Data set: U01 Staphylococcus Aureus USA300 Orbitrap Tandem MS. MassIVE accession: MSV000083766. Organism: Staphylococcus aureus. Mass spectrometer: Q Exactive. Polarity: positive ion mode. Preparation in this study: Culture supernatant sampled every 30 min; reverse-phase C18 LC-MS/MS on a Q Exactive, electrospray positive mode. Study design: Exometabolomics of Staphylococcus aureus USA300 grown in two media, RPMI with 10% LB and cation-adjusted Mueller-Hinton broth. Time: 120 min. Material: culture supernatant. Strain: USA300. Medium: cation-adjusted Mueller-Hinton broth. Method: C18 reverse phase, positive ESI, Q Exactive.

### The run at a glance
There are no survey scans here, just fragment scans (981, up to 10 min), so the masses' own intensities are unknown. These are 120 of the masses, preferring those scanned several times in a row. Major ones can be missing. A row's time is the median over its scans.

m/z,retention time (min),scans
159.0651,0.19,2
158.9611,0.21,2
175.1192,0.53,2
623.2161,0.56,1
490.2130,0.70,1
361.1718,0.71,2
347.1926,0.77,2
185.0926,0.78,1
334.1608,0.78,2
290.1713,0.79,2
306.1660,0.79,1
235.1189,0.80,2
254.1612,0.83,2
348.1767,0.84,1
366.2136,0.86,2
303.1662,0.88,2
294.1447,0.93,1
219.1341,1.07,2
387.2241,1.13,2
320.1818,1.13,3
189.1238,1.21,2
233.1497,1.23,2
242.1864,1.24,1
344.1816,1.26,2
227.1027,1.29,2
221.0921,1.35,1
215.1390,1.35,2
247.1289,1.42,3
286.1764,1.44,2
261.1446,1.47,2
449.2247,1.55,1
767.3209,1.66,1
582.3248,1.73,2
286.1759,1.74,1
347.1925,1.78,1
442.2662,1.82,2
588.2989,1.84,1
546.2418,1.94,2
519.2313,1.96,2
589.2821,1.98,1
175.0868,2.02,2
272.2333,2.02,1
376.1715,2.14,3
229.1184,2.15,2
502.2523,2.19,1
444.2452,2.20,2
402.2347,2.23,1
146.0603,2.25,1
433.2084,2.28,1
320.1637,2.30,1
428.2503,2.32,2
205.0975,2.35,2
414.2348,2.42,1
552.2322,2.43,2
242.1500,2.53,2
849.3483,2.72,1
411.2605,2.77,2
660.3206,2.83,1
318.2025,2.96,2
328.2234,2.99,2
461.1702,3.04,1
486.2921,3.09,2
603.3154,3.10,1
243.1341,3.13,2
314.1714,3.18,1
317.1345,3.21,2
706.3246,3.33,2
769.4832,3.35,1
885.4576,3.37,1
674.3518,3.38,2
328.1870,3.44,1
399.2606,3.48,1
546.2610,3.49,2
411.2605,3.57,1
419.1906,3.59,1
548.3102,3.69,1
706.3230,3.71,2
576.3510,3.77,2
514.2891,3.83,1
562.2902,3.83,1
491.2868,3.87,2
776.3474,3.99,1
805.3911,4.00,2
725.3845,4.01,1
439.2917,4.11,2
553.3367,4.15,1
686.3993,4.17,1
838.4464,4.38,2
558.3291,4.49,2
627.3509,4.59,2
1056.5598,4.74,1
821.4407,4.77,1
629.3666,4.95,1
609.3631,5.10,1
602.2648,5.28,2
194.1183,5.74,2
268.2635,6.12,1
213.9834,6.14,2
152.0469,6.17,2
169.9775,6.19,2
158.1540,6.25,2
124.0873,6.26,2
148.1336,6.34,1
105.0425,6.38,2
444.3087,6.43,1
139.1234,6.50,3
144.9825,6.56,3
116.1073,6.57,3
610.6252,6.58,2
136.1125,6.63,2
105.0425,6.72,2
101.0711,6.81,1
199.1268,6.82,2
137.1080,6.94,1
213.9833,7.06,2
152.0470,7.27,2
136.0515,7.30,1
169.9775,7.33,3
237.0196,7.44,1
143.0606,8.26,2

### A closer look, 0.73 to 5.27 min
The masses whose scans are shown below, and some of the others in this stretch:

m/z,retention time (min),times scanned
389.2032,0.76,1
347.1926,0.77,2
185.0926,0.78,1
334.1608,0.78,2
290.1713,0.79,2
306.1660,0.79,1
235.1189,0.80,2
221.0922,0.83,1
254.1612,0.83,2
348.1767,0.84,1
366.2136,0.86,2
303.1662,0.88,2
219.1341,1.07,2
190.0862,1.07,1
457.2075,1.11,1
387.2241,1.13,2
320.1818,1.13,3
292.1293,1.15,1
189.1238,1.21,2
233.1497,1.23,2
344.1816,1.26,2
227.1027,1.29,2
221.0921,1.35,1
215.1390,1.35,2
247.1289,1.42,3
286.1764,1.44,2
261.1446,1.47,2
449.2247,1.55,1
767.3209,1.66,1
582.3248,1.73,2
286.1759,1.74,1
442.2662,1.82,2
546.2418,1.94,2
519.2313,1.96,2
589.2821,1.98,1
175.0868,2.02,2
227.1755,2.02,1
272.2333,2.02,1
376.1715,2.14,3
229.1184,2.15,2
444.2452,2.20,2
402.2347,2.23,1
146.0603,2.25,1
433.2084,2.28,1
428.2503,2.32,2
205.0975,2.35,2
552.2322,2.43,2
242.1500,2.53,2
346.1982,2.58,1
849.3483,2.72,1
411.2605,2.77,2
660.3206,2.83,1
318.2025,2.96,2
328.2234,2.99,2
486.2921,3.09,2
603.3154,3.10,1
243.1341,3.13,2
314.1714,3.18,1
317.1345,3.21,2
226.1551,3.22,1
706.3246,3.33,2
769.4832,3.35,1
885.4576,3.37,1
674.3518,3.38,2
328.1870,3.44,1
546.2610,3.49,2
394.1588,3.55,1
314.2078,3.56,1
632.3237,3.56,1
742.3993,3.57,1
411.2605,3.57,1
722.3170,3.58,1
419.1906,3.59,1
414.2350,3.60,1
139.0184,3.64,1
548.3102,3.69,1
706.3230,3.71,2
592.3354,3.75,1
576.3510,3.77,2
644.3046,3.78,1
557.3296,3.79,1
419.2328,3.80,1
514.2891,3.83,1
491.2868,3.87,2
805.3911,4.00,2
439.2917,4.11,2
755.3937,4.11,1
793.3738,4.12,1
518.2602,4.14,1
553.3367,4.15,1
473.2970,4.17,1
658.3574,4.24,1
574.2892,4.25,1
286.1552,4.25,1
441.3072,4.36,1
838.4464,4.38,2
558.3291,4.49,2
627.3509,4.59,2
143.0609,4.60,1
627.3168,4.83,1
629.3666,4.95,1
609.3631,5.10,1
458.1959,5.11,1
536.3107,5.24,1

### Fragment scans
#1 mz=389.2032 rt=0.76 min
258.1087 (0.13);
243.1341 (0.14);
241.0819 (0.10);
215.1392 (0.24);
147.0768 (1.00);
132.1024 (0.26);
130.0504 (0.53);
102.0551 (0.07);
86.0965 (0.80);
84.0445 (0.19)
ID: Ion C16H29N4O7+, likely [M+H]+ of C16H28N4O7; structure open. (p = 0.99).
Assigned peaks: 258.1087 = C10H16N3O5+ | 243.1341 = C11H19N2O4+ | 241.0819 = C10H13N2O5+ | 215.1392 = C10H19N2O3+ | 147.0768 = C5H11N2O3+ | 132.1024 = C6H14NO2+ | 130.0504 = C5H8NO3+ | 102.0551 = C4H8NO2+ | 86.0965 = C5H12N+ | 84.0445 = C4H6NO+
Possible structures for C16H28N4O7 [M+H]+ (probability): Leu-Glu-Gln, CC(C)CC(N)C(=O)NC(CCC(=O)O)C(=O)NC(CCC(N)=O)C(=O)O, p=9% | Ile-Glu-Gln, CCC(C)C(N)C(=O)NC(CCC(=O)O)C(=O)NC(CCC(N)=O)C(=O)O, p=6% | something else, p=85%

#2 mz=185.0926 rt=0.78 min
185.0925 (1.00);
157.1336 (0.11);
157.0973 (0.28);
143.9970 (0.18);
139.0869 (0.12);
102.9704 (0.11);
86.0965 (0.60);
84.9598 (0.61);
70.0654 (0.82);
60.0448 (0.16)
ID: Ion C8H13N2O3+, likely [M+H]+ of C8H12N2O3; structure open. A better scan would help confirm this. (p = 0.82).
Assigned peaks: 185.0925 = C8H13N2O3+ precursor | 157.0973 = C7H13N2O2+ | 139.0869 = C7H11N2O+ | 86.0965 = C5H12N+ | 70.0654 = C4H8N+ | 60.0448 = C2H6NO+

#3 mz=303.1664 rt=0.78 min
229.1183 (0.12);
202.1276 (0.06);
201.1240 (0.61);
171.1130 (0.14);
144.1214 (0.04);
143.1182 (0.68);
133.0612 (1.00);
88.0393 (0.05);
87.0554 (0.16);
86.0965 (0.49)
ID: Ion C12H23N4O5+, likely [M+H]+ of C12H22N4O5; structure open. (p = 0.97). Class: Polypeptides.
Assigned peaks: 229.1183 = C10H17N2O4+ | 201.1240 = C9H17N2O3+ | 171.1130 = C8H15N2O2+ | 143.1182 = C7H15N2O+ | 133.0612 = C4H9N2O3+ | 88.0393 = C3H6NO2+ | 87.0554 = C3H7N2O+ | 86.0965 = C5H12N+

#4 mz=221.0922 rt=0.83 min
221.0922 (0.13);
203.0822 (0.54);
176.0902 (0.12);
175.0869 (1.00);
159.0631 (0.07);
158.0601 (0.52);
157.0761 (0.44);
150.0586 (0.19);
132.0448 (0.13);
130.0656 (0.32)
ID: Ion C11H13N2O3+, likely [M+H]+ of C11H12N2O3; structure open. (p = 0.95).
Assigned peaks: 221.0922 = C11H13N2O3+ precursor | 203.0822 = C11H11N2O2+ | 175.0869 = C10H11N2O+ | 158.0601 = C10H8NO+ | 157.0761 = C10H9N2+ | 132.0448 = C8H6NO+ | 130.0656 = C9H8N+
Possible structures for C11H12N2O3 [M+H]+ (probability): Oxindolylalanine, NC(CC1C(=O)Nc2ccccc21)C(=O)O, p=38% | 2-amino-3-(3-hydroxyindol-3-yl)propanoic acid, NC(CC1(O)C=Nc2ccccc21)C(=O)O, p=6% | O=CC1CC2(O)c3ccccc3NC2(O)N1, p=4% | something else, p=52%

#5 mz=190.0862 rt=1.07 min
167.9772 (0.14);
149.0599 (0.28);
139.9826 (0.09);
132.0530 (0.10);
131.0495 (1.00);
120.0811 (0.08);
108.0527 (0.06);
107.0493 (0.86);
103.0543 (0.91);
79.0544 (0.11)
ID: Composition C11H12NO2+; not identified further. (p = 1.00).
Assigned peaks: 149.0599 = C9H9O2+ | 131.0495 = C9H7O+ | 120.0811 = C8H10N+ | 107.0493 = C7H7O+ | 103.0543 = C8H7+ | 79.0544 = C6H7+

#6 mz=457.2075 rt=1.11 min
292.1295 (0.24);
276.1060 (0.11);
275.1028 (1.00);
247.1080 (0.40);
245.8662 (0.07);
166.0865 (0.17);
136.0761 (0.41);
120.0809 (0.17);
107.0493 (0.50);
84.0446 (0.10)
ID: Ion C23H29N4O6+, likely [M+H]+ of C23H28N4O6; structure open. (p = 0.91).
Assigned peaks: 292.1295 = C14H18N3O4+ | 275.1028 = C14H15N2O4+ | 247.1080 = C13H15N2O3+ | 166.0865 = C9H12NO2+ | 136.0761 = C8H10NO+ | 120.0809 = C8H10N+ | 107.0493 = C7H7O+ | 84.0446 = C4H6NO+
Possible structures for C23H28N4O6 [M+H]+ (probability): Gln-Tyr-Phe, NC(=O)CCC(N)C(=O)NC(Cc1ccc(O)cc1)C(=O)NC(Cc1ccccc1)C(=O)O, p=50% | Tyr-Gln-Phe, NC(=O)CCC(NC(=O)C(N)Cc1ccc(O)cc1)C(=O)NC(Cc1ccccc1)C(=O)O, p=4% | something else, p=46%

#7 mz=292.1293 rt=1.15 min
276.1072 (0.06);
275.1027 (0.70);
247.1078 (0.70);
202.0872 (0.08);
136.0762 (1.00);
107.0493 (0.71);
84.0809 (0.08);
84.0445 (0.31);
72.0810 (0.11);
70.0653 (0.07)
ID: Composition C14H18N3O4+; not identified further. (p = 1.00). Class: Carboxylic acids and derivatives.
Assigned peaks: 275.1027 = C14H15N2O4+ | 247.1078 = C13H15N2O3+ | 202.0872 = C12H12NO2+ | 136.0762 = C8H10NO+ | 107.0493 = C7H7O+ | 84.0809 = C5H10N+ | 84.0445 = C4H6NO+ | 72.0810 = C4H10N+ | 70.0653 = C4H8N+

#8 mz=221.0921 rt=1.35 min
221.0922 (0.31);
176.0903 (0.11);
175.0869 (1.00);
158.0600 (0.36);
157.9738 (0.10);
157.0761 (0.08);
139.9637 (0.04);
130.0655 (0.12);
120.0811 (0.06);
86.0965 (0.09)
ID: Ion C11H13N2O3+, likely [M+H]+ of C11H12N2O3; structure open. (p = 0.94).
Assigned peaks: 221.0922 = C11H13N2O3+ precursor | 175.0869 = C10H11N2O+ | 158.0600 = C10H8NO+ | 157.0761 = C10H9N2+ | 130.0655 = C9H8N+ | 120.0811 = C8H10N+
Possible structures for C11H12N2O3 [M+H]+ (probability): Oxindolylalanine, NC(CC1C(=O)Nc2ccccc21)C(=O)O, p=47% | something else, p=53%

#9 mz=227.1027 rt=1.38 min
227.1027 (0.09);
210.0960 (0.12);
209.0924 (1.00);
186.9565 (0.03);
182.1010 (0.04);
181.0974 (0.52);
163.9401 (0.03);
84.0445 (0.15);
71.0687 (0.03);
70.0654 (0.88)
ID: Composition C10H15N2O4+; not identified further. (p = 1.00). Class: Carboxylic acids and derivatives. Possibly formed in the source.
Assigned peaks: 227.1027 = C10H15N2O4+ precursor | 209.0924 = C10H13N2O3+ | 181.0974 = C9H13N2O2+ | 84.0445 = C4H6NO+ | 70.0654 = C4H8N+

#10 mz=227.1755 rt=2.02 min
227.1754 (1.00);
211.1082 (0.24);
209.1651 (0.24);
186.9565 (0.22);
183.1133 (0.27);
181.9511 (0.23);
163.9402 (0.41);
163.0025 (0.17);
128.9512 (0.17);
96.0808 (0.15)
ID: Ion formula probably C12H23N2O2+.

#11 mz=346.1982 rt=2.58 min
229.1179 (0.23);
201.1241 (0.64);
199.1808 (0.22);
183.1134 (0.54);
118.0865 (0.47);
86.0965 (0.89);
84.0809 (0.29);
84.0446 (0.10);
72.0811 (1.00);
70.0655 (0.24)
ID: Tentatively Glu-Val-Val, CC(C)C(NC(=O)C(NC(=O)C(N)CCC(=O)O)C(C)C)C(=O)O or a related isomer (C15H27N3O6, [M+H]+). (p = 0.56). Class: Polypeptides.
Assigned peaks: 229.1179 = C10H17N2O4+ | 201.1241 = C9H17N2O3+ | 199.1808 = C11H23N2O+ | 183.1134 = C9H15N2O2+ | 118.0865 = C5H12NO2+ | 86.0965 = C5H12N+ | 84.0809 = C5H10N+ | 84.0446 = C4H6NO+ | 72.0811 = C4H10N+ | 70.0655 = C4H8N+

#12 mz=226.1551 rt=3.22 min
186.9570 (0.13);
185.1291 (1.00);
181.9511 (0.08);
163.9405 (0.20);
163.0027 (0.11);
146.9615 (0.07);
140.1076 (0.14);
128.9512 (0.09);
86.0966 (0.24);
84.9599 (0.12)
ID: Ion formula probably C11H20N3O2+. (p = 0.51).
Assigned peaks: 185.1291 = C9H17N2O2+ | 140.1076 = C8H14NO+ | 86.0966 = C5H12N+

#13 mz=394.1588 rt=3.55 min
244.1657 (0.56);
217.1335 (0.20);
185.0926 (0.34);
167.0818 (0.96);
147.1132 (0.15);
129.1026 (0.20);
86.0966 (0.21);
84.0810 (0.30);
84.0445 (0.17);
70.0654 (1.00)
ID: Composition C16H25N3NaO7+; not identified further. This ion alone may not settle the call. (p = 0.96).
Assigned peaks: 244.1657 = C11H22N3O3+ | 217.1335 = C13H17N2O+ | 185.0926 = C8H13N2O3+ | 167.0818 = C8H11N2O2+ | 147.1132 = C6H15N2O2+ | 129.1026 = C6H13N2O+ | 86.0966 = C5H12N+ | 84.0810 = C5H10N+ | 84.0445 = C4H6NO+ | 70.0654 = C4H8N+

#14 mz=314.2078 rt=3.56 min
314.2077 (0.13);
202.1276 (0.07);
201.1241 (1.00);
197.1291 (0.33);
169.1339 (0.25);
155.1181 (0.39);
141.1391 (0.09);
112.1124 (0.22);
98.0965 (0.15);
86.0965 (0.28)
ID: Ion C15H28N3O4+, likely [M+H]+ of C15H27N3O4; structure open. (p = 0.77). Class: Carboxylic acids and derivatives.
Assigned peaks: 314.2077 = C15H28N3O4+ precursor | 201.1241 = C9H17N2O3+ | 197.1291 = C10H17N2O2+ | 169.1339 = C9H17N2O+ | 155.1181 = C8H15N2O+ | 141.1391 = C8H17N2+ | 112.1124 = C7H14N+ | 98.0965 = C6H12N+ | 86.0965 = C5H12N+

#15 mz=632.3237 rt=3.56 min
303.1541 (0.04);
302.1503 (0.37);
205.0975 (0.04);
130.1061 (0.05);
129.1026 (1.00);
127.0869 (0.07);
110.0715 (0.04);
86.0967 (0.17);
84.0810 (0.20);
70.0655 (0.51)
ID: Ion C30H46N7O6S+, likely [M+H]+ of C30H45N7O6S; structure open. (p = 0.98). Class: Polypeptides.
Assigned peaks: 205.0975 = C11H13N2O2+ | 129.1026 = C6H13N2O+ | 127.0869 = C6H11N2O+ | 110.0715 = C5H8N3+ | 86.0967 = C5H12N+ | 84.0810 = C5H10N+ | 70.0655 = C4H8N+
Possible structures for C30H45N7O6S [M+H]+ (probability): CSCCC(NC(=O)C(C)N)C(=O)NC(CCCCN)C(=O)N1CCCC1C(=O)NC(Cc1c[nH]c2ccccc12)C(=O)O, p=49% | something else, p=51%

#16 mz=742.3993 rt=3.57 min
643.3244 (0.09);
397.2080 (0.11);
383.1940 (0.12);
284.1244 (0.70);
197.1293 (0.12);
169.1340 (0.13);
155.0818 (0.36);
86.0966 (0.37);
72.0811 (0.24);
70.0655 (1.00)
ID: Ion C33H56N7O12+, likely [M+H]+ of C33H55N7O12; structure open. (p = 0.94).
Assigned peaks: 383.1940 = C17H27N4O6+ | 284.1244 = C12H18N3O5+ | 197.1293 = C10H17N2O2+ | 169.1340 = C9H17N2O+ | 155.0818 = C7H11N2O2+ | 86.0966 = C5H12N+ | 72.0811 = C4H10N+ | 70.0655 = C4H8N+

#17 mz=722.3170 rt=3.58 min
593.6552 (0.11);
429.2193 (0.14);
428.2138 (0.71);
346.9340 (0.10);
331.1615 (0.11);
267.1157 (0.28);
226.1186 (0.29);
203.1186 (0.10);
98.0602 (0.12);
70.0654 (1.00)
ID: Ion C32H48N7O10S+, likely [M+H]+ of C32H47N7O10S; structure open. (p = 0.91). Class: Polypeptides.
Assigned peaks: 226.1186 = C10H16N3O3+ | 203.1186 = C12H15N2O+ | 98.0602 = C5H8NO+ | 70.0654 = C4H8N+
Possible structures for C32H47N7O10S [M+H]+ (probability): CS(=O)CCC(N)C(=O)NC(Cc1ccccc1)C(=O)N1CCCC1C(=O)N1CCCC1C(=O)NC(CCC(N)=O)C(=O)NC(CO)C(=O)O (in silico), p=15% | something else, p=85%

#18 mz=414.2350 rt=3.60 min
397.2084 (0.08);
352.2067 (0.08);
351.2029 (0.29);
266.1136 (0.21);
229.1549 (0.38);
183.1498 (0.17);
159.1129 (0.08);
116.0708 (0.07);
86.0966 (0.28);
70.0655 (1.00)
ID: Ion C18H32N5O6+, likely [M+NH4]+ of C18H28N4O6; structure open. (p = 0.74). Class: Polypeptides.
Assigned peaks: 397.2084 = C18H29N4O6+ | 351.2029 = C17H27N4O4+ | 266.1136 = C12H16N3O4+ | 229.1549 = C11H21N2O3+ | 183.1498 = C10H19N2O+ | 159.1129 = C7H15N2O2+ | 116.0708 = C5H10NO2+ | 86.0966 = C5H12N+ | 70.0655 = C4H8N+

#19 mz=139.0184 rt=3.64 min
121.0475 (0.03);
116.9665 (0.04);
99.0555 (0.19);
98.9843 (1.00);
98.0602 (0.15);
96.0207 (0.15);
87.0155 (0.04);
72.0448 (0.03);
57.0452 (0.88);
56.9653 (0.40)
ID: Low-mass fragments fit 57.0452 C2H5N2+.

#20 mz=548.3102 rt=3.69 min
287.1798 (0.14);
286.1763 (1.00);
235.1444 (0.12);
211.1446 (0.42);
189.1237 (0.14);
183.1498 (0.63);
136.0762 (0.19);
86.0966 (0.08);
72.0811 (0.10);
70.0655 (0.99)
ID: Ion C27H42N5O7+, likely [M+H]+ of C27H41N5O7; structure open. (p = 0.99). Class: Polypeptides.
Assigned peaks: 286.1763 = C13H24N3O4+ | 235.1444 = C13H19N2O2+ | 211.1446 = C11H19N2O2+ | 189.1237 = C8H17N2O3+ | 183.1498 = C10H19N2O+ | 136.0762 = C8H10NO+ | 86.0966 = C5H12N+ | 72.0811 = C4H10N+ | 70.0655 = C4H8N+
Possible structures for C27H41N5O7 [M+H]+ (probability): CC(C)CC(NC(=O)C1CCCN1C(=O)C(NC(=O)C(N)Cc1ccc(O)cc1)C(C)C)C(=O)NCC(=O)O (in silico), p=7% | CCC(C)C(NC(=O)C1CCCN1C(=O)C(NC(=O)C(N)Cc1ccc(O)cc1)C(C)C)C(=O)NCC(=O)O (in silico), p=4% | something else, p=89%

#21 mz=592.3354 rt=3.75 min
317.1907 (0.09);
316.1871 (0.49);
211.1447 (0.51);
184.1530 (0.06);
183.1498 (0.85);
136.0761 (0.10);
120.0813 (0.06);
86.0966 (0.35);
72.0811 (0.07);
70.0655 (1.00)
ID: Ion C29H46N5O8+, likely [M+H]+ of C29H45N5O8; structure open. (p = 0.96). Class: Polypeptides.
Assigned peaks: 316.1871 = C14H26N3O5+ | 211.1447 = C11H19N2O2+ | 183.1498 = C10H19N2O+ | 136.0761 = C8H10NO+ | 120.0813 = C8H10N+ | 86.0966 = C5H12N+ | 72.0811 = C4H10N+ | 70.0655 = C4H8N+
Possible structures for C29H45N5O8 [M+H]+ (probability): Gluten exorphin C, CCC(C)C(NC(=O)C1CCCN1C(=O)C(N)Cc1ccc(O)cc1)C(=O)NC(CO)C(=O)NC(CC(C)C)C(=O)O, p=14% | CCC(C)C(NC(=O)C1CCCN1C(=O)C(NC(=O)C(N)Cc1ccc(O)cc1)C(C)C)C(=O)NC(C(=O)O)C(C)O (in silico), p=3% | something else, p=83%

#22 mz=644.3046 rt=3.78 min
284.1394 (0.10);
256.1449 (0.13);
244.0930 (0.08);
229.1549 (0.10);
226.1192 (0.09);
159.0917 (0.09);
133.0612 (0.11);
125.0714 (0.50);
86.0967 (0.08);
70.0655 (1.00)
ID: Ion C30H42N7O9+, likely [M+H]+ of C30H41N7O9; structure open. (p = 0.95).
Assigned peaks: 284.1394 = C16H18N3O2+ | 256.1449 = C15H18N3O+ | 244.0930 = C9H14N3O5+ | 229.1549 = C11H21N2O3+ | 226.1192 = C10H16N3O3+ | 159.0917 = C10H11N2+ | 133.0612 = C4H9N2O3+ | 125.0714 = C6H9N2O+ | 86.0967 = C5H12N+ | 70.0655 = C4H8N+

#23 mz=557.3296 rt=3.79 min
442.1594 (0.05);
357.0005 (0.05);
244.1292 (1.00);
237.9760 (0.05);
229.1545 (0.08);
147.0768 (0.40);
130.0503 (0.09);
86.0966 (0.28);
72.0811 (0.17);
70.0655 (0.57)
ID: Ion C25H45N6O8+, likely [M+H]+ of C25H44N6O8; structure open. (p = 0.97). Class: Polypeptides.
Assigned peaks: 244.1292 = C10H18N3O4+ | 229.1545 = C11H21N2O3+ | 147.0768 = C5H11N2O3+ | 130.0503 = C5H8NO3+ | 86.0966 = C5H12N+ | 72.0811 = C4H10N+ | 70.0655 = C4H8N+

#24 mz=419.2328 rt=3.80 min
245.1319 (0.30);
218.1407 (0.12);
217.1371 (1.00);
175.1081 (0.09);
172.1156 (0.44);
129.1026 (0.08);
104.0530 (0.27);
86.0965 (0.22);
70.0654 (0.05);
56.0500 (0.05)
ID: Ion C18H35N4O5S+, likely [M+H]+ of C18H34N4O5S; structure open. (p = 1.00). Class: Polypeptides.
Assigned peaks: 245.1319 = C11H21N2O2S+ | 217.1371 = C10H21N2OS+ | 175.1081 = C7H15N2O3+ | 172.1156 = C9H18NS+ | 129.1026 = C6H13N2O+ | 104.0530 = C4H10NS+ | 86.0965 = C5H12N+ | 70.0654 = C4H8N+ | 56.0500 = C3H6N+
Possible structures for C18H34N4O5S [M+H]+ (probability): CSCCC(N)C(=O)NC(CC(C)C)C(=O)NCC(=O)NC(C(=O)O)C(C)C (in silico), p=7% | CCC(C)C(NC(=O)C(N)CCSC)C(=O)NCC(=O)NC(C(=O)O)C(C)C (in silico), p=5% | something else, p=88%

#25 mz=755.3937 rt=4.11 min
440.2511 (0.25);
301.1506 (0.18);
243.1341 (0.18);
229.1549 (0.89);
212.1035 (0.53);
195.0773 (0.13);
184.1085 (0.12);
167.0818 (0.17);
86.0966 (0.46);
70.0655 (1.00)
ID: Ion C33H55N8O12+, likely [M+H]+ of C33H54N8O12; structure open. (p = 0.96). Class: Peptidomimetics.
Assigned peaks: 243.1341 = C11H19N2O4+ | 229.1549 = C11H21N2O3+ | 212.1035 = C9H14N3O3+ | 195.0773 = C9H11N2O3+ | 184.1085 = C8H14N3O2+ | 167.0818 = C8H11N2O2+ | 86.0966 = C5H12N+ | 70.0655 = C4H8N+
Possible structures for C33H54N8O12 [M+H]+ (probability): CCC(C)C(NC(=O)C1CCCN1C(=O)C(CC(N)=O)NC(=O)C1CCCN1C(=O)C(NC(=O)C(CC(=O)O)NC(=O)C(N)CO)C(C)CC)C(=O)O (in silico), p=10% | something else, p=90%

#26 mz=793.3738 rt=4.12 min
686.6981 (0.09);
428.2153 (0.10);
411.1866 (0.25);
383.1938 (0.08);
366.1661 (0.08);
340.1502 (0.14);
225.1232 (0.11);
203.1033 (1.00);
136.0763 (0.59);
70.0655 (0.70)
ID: Ion C35H53N8O13+, likely [M+NH4]+ of C35H49N7O13; structure open. (p = 0.95). Class: Polypeptides.
Assigned peaks: 366.1661 = C17H24N3O6+ | 340.1502 = C15H22N3O6+ | 225.1232 = C11H17N2O3+ | 203.1033 = C8H15N2O4+ | 136.0763 = C8H10NO+ | 70.0655 = C4H8N+
Possible structures for C35H49N7O13 [M+NH4]+ (probability): CC(C)CC(NC(=O)C1CCC(=O)N1)C(=O)NC(CC(=O)O)C(=O)NC(C)C(=O)NC(Cc1ccc(O)cc1)C(=O)N1CCCC1C(=O)NC(CO)C(=O)O (in silico), p=11% | something else, p=89%

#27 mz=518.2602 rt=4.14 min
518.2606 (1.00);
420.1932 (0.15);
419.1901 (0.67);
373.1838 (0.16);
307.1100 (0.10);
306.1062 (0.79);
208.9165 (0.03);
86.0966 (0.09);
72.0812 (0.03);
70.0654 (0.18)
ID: Ion C23H37N5NaO7+, likely [M+Na]+ of C23H37N5O7; structure open. (p = 0.94). Class: Polypeptides.
Assigned peaks: 518.2606 = C23H37N5NaO7+ precursor | 419.1901 = C18H28N4NaO6+ | 373.1838 = C17H26N4NaO4+ | 86.0966 = C5H12N+ | 70.0654 = C4H8N+
Possible structures for C23H37N5O7 [M+Na]+ (probability): CCC(C)C(NC(=O)C1CCCN1C(=O)CNC(=O)C1CCC(=O)N1)C(=O)NC(C(=O)O)C(C)C (in silico), p=15% | CC(C)CC(NC(=O)C1CCCN1C(=O)CNC(=O)C1CCC(=O)N1)C(=O)NC(C(=O)O)C(C)C (in silico), p=7% | something else, p=78%

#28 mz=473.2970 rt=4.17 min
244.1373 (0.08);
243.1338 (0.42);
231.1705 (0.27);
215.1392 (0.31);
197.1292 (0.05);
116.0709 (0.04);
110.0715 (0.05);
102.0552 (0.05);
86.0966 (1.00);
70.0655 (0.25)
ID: Ion C22H41N4O7+, likely [M+H]+ of C22H40N4O7; structure open. (p = 0.97).
Assigned peaks: 243.1338 = C11H19N2O4+ | 231.1705 = C11H23N2O3+ | 215.1392 = C10H19N2O3+ | 197.1292 = C10H17N2O2+ | 110.0715 = C5H8N3+ | 102.0552 = C4H8NO2+ | 86.0966 = C5H12N+ | 70.0655 = C4H8N+

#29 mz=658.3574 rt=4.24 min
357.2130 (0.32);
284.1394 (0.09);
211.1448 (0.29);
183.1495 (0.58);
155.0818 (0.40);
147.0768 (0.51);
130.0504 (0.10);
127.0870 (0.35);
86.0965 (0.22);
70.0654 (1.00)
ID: Ion C32H48N7O8+, likely [M+H]+ of C32H47N7O8; structure open. (p = 0.99). Class: Polypeptides.
Assigned peaks: 357.2130 = C16H29N4O5+ | 284.1394 = C16H18N3O2+ | 211.1448 = C11H19N2O2+ | 183.1495 = C10H19N2O+ | 155.0818 = C7H11N2O2+ | 147.0768 = C5H11N2O3+ | 130.0504 = C5H8NO3+ | 127.0870 = C6H11N2O+ | 86.0965 = C5H12N+ | 70.0654 = C4H8N+

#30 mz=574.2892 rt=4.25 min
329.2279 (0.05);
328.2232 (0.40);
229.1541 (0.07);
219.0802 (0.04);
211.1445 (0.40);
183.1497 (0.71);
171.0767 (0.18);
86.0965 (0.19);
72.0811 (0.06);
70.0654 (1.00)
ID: Ion C25H44N5O8S+, likely [M+H]+ of C25H43N5O8S; structure open. (p = 0.95).
Assigned peaks: 328.2232 = C16H30N3O4+ | 211.1445 = C11H19N2O2+ | 183.1497 = C10H19N2O+ | 171.0767 = C7H11N2O3+ | 86.0965 = C5H12N+ | 72.0811 = C4H10N+ | 70.0654 = C4H8N+

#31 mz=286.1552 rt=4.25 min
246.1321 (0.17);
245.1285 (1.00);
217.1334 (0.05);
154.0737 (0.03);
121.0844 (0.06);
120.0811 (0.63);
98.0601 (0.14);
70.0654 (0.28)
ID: Ion formula probably C16H20N3O2+. (p = 0.79).
Assigned peaks: 245.1285 = C14H17N2O2+ | 217.1334 = C13H17N2O+ | 120.0811 = C8H10N+ | 98.0601 = C5H8NO+ | 70.0654 = C4H8N+

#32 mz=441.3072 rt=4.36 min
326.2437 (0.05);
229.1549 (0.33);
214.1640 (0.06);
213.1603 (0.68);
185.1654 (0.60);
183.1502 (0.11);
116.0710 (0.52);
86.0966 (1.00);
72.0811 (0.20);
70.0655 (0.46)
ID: Ion C22H41N4O5+, likely [M+H]+ of C22H40N4O5; structure open. (p = 0.99).
Assigned peaks: 326.2437 = C17H32N3O3+ | 229.1549 = C11H21N2O3+ | 213.1603 = C11H21N2O2+ | 185.1654 = C10H21N2O+ | 183.1502 = C10H19N2O+ | 116.0710 = C5H10NO2+ | 86.0966 = C5H12N+ | 72.0811 = C4H10N+ | 70.0655 = C4H8N+

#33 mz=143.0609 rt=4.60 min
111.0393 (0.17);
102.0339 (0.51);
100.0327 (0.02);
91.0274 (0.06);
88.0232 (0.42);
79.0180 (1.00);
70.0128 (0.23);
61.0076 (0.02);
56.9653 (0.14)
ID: Low-mass fragments fit 102.0339 C7H4N+.

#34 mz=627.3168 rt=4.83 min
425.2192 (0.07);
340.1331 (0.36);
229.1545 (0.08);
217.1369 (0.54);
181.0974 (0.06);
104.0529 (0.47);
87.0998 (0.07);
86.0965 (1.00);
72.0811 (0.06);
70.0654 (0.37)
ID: Ion C28H47N6O8S+, likely [M+H]+ of C28H46N6O8S; structure open. (p = 0.97). Class: Polypeptides.
Assigned peaks: 229.1545 = C11H21N2O3+ | 217.1369 = C10H21N2OS+ | 181.0974 = C9H13N2O2+ | 104.0529 = C4H10NS+ | 86.0965 = C5H12N+ | 72.0811 = C4H10N+ | 70.0654 = C4H8N+
Possible structures for C28H46N6O8S [M+H]+ (probability): CCC(C)C(NC(=O)C(CCSC)NC(=O)C1CCCN1C(=O)C1CCC(=O)N1)C(=O)NCC(=O)NC(C(=O)O)C(C)C (in silico), p=18% | something else, p=82%

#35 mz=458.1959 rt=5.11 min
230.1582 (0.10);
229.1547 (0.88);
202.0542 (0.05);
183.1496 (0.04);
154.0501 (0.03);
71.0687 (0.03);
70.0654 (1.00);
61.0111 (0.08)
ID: Composition C20H32N3O7S+; not identified further. (p = 0.99). Class: Carboxylic acids and derivatives.
Assigned peaks: 229.1547 = C11H21N2O3+ | 202.0542 = C8H12NO3S+ | 183.1496 = C10H19N2O+ | 70.0654 = C4H8N+ | 61.0111 = C2H5S+

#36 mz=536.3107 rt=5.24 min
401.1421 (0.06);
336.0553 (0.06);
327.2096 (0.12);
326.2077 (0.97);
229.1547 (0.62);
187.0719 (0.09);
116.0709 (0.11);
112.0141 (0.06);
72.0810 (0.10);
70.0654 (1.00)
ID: Ion C26H42N5O7+, likely [M+H]+ of C26H41N5O7; structure open. (p = 0.97). Class: Polypeptides.
Assigned peaks: 326.2077 = C16H28N3O4+ | 229.1547 = C11H21N2O3+ | 187.0719 = C7H11N2O4+ | 116.0709 = C5H10NO2+ | 112.0141 = C3H2N3O2+ | 72.0810 = C4H10N+ | 70.0654 = C4H8N+
Possible structures for C26H41N5O7 [M+H]+ (probability): CC(C)CC(NC(=O)C1CCCN1C(=O)C1CCCN1C(=O)C(NC(=O)C1CCC(=O)N1)C(C)C)C(=O)O (in silico), p=8% | CCC(C)C(NC(=O)C1CCCN1C(=O)C1CCCN1C(=O)C(NC(=O)C1CCC(=O)N1)C(C)C)C(=O)O (in silico), p=5% | something else, p=87%

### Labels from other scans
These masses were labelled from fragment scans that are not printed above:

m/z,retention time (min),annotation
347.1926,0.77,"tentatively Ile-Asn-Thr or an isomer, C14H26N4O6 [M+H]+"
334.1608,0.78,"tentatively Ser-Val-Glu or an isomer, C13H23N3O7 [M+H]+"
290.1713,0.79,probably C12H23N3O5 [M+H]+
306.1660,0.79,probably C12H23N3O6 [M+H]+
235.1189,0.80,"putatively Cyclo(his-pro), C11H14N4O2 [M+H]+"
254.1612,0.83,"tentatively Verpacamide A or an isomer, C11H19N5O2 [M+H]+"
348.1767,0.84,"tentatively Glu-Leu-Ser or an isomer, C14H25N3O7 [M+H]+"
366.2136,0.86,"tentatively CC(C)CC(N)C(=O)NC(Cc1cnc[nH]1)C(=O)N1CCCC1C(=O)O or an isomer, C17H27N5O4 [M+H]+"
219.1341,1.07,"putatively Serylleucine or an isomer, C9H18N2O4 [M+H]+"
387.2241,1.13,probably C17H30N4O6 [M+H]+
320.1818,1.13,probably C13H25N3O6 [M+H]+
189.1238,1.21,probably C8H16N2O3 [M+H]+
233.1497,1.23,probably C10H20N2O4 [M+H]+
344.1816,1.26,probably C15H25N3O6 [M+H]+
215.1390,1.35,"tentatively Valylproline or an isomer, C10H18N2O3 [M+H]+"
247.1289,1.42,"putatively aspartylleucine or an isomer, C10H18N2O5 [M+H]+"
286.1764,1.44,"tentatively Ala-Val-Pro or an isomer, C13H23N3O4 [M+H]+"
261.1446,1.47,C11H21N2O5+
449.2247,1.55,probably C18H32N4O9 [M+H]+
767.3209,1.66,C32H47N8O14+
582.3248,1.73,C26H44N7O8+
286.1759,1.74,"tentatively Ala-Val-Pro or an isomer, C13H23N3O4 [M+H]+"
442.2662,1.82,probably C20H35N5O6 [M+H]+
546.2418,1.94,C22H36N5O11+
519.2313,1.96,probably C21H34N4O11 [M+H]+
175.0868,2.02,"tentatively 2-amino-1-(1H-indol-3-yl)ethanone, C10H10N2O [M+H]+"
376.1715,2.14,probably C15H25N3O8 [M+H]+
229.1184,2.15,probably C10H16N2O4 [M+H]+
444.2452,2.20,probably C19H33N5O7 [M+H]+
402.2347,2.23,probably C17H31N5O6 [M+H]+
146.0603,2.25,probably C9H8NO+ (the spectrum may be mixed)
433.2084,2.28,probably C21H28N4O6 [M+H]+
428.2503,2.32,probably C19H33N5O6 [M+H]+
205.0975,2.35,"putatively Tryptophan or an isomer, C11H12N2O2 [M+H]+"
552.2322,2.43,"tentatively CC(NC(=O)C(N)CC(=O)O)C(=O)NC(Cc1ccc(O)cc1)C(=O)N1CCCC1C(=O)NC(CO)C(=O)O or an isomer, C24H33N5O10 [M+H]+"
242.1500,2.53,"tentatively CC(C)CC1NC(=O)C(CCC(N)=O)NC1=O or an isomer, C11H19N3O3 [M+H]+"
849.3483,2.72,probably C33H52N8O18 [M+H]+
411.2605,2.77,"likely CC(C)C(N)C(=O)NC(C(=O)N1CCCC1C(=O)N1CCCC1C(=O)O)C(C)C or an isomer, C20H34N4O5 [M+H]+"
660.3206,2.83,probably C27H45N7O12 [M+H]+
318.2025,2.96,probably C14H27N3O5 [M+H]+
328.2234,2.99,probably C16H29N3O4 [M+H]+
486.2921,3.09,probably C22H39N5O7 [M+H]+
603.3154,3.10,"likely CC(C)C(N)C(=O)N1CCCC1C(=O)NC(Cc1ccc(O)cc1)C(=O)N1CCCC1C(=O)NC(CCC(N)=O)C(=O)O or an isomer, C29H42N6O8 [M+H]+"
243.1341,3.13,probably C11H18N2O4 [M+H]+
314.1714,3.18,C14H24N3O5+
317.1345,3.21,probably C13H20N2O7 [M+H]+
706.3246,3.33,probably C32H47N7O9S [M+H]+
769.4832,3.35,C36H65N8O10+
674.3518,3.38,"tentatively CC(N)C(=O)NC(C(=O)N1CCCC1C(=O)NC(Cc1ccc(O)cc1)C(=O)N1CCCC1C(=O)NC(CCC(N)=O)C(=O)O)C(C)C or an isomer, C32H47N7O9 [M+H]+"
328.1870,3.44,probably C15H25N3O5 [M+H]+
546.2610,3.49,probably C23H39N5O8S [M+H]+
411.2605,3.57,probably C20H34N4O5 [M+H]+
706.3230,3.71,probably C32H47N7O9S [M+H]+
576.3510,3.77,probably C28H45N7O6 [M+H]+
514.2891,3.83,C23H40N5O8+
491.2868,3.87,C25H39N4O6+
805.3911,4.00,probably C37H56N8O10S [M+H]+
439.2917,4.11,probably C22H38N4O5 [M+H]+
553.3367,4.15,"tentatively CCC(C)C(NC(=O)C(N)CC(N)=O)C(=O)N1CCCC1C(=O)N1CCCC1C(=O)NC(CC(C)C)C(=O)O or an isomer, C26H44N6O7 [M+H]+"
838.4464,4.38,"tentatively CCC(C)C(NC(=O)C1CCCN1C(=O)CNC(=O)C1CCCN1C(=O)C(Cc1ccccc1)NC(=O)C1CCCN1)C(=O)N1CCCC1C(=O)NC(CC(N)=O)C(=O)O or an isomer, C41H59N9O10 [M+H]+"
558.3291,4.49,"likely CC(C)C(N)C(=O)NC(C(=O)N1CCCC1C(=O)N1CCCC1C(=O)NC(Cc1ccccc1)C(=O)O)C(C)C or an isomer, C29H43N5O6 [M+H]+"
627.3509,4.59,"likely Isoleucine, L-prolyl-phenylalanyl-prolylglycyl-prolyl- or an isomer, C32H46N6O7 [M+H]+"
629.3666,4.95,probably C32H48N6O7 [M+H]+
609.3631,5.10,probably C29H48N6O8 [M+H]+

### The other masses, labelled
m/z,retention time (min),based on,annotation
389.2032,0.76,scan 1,probably C16H28N4O7 [M+H]+
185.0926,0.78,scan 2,probably C8H12N2O3 [M+H]+
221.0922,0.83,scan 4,probably C11H12N2O3 [M+H]+
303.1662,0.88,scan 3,probably C12H22N4O5 [M+H]+
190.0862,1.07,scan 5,C11H12NO2+
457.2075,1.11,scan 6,probably C23H28N4O6 [M+H]+
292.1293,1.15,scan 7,C14H18N3O4+
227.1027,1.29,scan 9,C10H15N2O4+
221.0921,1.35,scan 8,probably C11H12N2O3 [M+H]+
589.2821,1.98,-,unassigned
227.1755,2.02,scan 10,tentatively C12H23N2O2+
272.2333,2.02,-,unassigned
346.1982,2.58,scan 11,"tentatively Glu-Val-Val or an isomer, C15H27N3O6 [M+H]+"
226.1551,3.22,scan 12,tentatively C11H20N3O2+
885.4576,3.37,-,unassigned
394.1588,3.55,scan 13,probably C16H25N3NaO7+
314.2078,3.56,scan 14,probably C15H27N3O4 [M+H]+
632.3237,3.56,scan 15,probably C30H45N7O6S [M+H]+
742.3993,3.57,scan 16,probably C33H55N7O12 [M+H]+
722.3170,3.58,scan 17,probably C32H47N7O10S [M+H]+
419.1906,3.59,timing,probably [M+Na]+ of the molecule that gives 414.2350 (C18H28N4O6)
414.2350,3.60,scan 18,probably C18H28N4O6 [M+NH4]+
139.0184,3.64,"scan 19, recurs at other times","unassigned (perhaps background, or a peak's tail)"
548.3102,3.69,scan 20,probably C27H41N5O7 [M+H]+
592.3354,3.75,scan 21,probably C29H45N5O8 [M+H]+
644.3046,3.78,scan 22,probably C30H41N7O9 [M+H]+
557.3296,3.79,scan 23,probably C25H44N6O8 [M+H]+
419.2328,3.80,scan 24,probably C18H34N4O5S [M+H]+
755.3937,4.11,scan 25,probably C33H54N8O12 [M+H]+
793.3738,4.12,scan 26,probably C35H49N7O13 [M+NH4]+
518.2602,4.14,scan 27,probably C23H37N5O7 [M+Na]+
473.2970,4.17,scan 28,probably C22H40N4O7 [M+H]+
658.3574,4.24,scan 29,probably C32H47N7O8 [M+H]+
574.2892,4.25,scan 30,probably C25H43N5O8S [M+H]+
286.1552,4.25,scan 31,tentatively C16H20N3O2+
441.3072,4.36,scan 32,probably C22H40N4O5 [M+H]+
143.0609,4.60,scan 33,unassigned
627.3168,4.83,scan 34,probably C28H46N6O8S [M+H]+
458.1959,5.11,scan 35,C20H32N3O7S+
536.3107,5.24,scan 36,probably C26H41N5O7 [M+H]+

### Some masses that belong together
- At 3.60 min, 2 masses probably come from one molecule, C18H28N4O6: 414.2350 [M+NH4]+ and 419.1906 [M+Na]+.